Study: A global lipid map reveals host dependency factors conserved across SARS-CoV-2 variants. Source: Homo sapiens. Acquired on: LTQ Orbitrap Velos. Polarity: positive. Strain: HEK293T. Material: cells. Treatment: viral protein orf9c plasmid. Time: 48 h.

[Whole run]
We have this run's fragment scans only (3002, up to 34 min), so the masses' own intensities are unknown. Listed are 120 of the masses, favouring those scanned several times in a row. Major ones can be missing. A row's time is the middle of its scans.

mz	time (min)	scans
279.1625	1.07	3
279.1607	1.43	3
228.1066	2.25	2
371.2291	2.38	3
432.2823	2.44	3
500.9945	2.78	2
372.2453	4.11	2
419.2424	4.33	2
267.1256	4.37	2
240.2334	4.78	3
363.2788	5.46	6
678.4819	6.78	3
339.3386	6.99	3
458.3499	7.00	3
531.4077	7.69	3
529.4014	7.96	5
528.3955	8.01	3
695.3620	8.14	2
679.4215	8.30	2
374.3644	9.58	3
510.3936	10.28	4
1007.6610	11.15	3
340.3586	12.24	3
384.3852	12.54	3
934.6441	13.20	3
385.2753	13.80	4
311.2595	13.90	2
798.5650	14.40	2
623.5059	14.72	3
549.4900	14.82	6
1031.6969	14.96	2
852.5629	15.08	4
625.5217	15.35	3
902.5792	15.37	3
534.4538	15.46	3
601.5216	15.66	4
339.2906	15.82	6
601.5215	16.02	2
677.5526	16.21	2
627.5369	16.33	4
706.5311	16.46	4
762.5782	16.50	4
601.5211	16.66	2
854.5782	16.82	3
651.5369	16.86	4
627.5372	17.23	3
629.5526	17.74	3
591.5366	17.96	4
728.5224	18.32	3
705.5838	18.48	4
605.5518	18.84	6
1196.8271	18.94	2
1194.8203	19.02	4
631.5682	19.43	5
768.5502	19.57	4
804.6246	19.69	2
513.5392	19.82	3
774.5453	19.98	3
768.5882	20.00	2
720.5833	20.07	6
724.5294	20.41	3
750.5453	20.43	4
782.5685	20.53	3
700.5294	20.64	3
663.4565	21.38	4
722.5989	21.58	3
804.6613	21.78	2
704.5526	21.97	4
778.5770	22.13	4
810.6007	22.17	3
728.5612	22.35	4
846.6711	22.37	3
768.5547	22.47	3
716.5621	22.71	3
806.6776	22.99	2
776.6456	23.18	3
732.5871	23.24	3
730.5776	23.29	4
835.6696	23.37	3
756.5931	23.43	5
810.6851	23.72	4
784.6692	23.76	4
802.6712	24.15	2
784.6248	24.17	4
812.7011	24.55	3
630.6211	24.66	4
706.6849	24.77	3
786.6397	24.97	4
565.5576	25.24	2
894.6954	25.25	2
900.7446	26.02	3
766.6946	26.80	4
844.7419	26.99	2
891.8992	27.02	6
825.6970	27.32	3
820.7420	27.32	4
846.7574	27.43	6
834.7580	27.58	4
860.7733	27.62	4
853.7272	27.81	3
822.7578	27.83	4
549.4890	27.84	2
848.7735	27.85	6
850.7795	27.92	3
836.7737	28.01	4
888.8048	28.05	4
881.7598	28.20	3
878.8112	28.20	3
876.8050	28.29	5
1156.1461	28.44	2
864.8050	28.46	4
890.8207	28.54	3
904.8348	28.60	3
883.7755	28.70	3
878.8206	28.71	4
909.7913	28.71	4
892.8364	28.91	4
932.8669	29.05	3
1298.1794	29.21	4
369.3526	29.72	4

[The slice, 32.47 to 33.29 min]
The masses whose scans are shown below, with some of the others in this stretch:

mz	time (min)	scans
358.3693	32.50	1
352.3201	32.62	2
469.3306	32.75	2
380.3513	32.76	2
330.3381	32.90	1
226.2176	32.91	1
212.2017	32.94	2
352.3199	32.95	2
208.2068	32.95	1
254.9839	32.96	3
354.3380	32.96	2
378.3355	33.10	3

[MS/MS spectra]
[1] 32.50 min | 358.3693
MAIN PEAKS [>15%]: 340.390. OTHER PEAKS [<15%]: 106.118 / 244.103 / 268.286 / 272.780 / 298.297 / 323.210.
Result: The ion is C22H48NO2+. Some main peaks are unassigned, so the spectrum may be mixed.

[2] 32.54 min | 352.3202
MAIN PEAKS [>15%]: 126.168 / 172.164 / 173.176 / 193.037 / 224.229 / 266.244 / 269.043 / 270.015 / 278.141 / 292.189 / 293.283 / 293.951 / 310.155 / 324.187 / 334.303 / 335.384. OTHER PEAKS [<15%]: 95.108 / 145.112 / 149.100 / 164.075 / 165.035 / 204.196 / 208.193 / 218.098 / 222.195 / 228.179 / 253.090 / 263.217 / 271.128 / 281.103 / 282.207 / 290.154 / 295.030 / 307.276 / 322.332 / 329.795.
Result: Best ion formula, uncertain: C20H43NNaO2+. This ion alone may not settle the call. Some main peaks are unassigned, so the spectrum may be mixed.

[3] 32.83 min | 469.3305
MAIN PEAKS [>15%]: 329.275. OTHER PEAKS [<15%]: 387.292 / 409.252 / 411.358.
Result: Best ion formula, uncertain: C28H46NaO4+. A better scan would help confirm this. Some main peaks are unassigned, so the spectrum may be mixed.

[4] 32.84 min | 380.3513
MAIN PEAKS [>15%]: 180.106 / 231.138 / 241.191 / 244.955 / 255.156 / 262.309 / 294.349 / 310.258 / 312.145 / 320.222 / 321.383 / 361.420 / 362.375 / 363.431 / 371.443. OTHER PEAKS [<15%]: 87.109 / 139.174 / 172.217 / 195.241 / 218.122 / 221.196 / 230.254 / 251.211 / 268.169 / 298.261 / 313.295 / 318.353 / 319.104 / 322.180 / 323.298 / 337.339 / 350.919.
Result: Best ion formula, uncertain: C22H47NNaO2+. This ion alone may not settle the call. Some main peaks are unassigned, so the spectrum may be mixed.

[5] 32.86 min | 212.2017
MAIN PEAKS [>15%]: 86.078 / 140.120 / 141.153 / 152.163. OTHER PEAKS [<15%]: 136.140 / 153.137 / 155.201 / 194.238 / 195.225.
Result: C13H26NO+; most likely C13H25NO as [M+H]+. No structure assigned. Some main peaks are unassigned, so the spectrum may be mixed.

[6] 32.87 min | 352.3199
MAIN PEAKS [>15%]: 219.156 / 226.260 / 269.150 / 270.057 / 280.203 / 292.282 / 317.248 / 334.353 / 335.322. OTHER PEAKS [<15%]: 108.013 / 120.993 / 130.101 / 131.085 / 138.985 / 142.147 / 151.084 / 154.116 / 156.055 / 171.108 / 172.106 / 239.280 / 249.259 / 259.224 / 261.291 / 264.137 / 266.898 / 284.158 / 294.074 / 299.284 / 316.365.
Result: Best ion formula, uncertain: C20H43NNaO2+. This ion alone may not settle the call. Some main peaks are unassigned, so the spectrum may be mixed.

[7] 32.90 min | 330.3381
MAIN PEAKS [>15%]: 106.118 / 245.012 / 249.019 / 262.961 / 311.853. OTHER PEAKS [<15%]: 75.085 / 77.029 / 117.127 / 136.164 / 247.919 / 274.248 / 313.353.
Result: Best ion formula, uncertain: C20H44NO2+. Some main peaks are unassigned, so the spectrum may be mixed.

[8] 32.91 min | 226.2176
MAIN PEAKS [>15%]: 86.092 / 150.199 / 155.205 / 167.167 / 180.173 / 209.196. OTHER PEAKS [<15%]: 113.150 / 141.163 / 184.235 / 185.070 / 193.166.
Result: Best ion formula, uncertain: C14H28NO+. A better scan would help confirm this. Some main peaks are unassigned, so the spectrum may be mixed.

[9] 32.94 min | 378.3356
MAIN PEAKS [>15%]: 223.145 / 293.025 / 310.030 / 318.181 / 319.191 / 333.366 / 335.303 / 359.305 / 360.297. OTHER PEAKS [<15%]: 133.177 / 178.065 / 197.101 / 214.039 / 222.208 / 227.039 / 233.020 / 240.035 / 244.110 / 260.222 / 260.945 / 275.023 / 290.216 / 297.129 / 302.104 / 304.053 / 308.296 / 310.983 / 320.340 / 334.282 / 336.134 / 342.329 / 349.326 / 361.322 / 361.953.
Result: The ion is C22H45NNaO2+. This ion alone may not settle the call. Some main peaks are unassigned, so the spectrum may be mixed.

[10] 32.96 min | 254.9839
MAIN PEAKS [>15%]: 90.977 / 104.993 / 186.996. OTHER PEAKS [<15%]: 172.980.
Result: Reads as salt cluster ion (C5H7O6Na4+). Confidence 0.97.

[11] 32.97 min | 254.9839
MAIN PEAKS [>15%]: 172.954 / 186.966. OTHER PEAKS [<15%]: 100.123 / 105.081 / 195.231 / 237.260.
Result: Reads as salt cluster ion (C5H7O6Na4+). A better scan would help confirm this. Confidence 0.95.

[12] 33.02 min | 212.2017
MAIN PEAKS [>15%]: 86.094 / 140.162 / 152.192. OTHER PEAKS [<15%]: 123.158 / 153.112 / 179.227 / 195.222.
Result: Best ion formula, uncertain: C13H26NO+. Some main peaks are unassigned, so the spectrum may be mixed.

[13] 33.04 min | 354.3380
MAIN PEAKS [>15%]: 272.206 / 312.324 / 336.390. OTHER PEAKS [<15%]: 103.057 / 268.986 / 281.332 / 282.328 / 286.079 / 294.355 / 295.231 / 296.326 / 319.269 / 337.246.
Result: Best ion formula, uncertain: C22H44NO2+. Some main peaks are unassigned, so the spectrum may be mixed.

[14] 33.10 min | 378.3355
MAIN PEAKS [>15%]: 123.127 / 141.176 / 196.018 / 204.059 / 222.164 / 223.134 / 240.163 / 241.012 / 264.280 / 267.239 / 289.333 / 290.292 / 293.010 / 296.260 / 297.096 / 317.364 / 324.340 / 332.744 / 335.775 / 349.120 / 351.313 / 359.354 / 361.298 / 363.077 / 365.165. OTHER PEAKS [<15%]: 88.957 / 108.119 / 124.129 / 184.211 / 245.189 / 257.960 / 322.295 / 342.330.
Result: Best ion formula, uncertain: C22H45NNaO2+. This ion alone may not settle the call. Some main peaks are unassigned, so the spectrum may be mixed.

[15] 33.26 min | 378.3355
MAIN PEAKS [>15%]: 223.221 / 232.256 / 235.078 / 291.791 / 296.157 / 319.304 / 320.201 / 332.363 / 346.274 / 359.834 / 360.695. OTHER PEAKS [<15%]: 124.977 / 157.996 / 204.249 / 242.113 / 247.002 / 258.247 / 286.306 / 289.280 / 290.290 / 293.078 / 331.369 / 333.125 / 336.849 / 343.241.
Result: Best ion formula, uncertain: C22H45NNaO2+. This ion alone may not settle the call. Some main peaks are unassigned, so the spectrum may be mixed.

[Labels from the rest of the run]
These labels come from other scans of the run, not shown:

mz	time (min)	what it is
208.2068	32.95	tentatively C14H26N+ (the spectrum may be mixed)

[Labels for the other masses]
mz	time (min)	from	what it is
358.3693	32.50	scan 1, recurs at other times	probably C22H48NO2+ (the spectrum may be mixed) (perhaps background, or a peak's tail)
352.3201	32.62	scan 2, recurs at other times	tentatively C20H43NNaO2+ (the spectrum may be mixed) (perhaps background, or a peak's tail)
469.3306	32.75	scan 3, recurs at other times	tentatively C28H46NaO4+ (the spectrum may be mixed) (perhaps background, or a peak's tail)
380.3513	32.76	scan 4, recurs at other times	tentatively C22H47NNaO2+ (the spectrum may be mixed) (perhaps background, or a peak's tail)
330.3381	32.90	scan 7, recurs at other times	tentatively C20H44NO2+ (the spectrum may be mixed) (perhaps background, or a peak's tail)
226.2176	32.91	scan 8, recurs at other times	tentatively C14H28NO+ (the spectrum may be mixed) (perhaps background, or a peak's tail)
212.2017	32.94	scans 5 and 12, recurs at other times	probably C13H25NO [M+H]+ (the spectrum may be mixed) (perhaps background, or a peak's tail)
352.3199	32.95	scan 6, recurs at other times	tentatively C20H43NNaO2+ (the spectrum may be mixed) (perhaps background, or a peak's tail)
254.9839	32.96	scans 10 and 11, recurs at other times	probably a salt cluster ion (perhaps background, or a peak's tail)
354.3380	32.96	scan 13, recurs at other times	tentatively C22H44NO2+ (the spectrum may be mixed) (perhaps background, or a peak's tail)
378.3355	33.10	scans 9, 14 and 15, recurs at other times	probably C22H45NNaO2+ (the spectrum may be mixed) (perhaps background, or a peak's tail)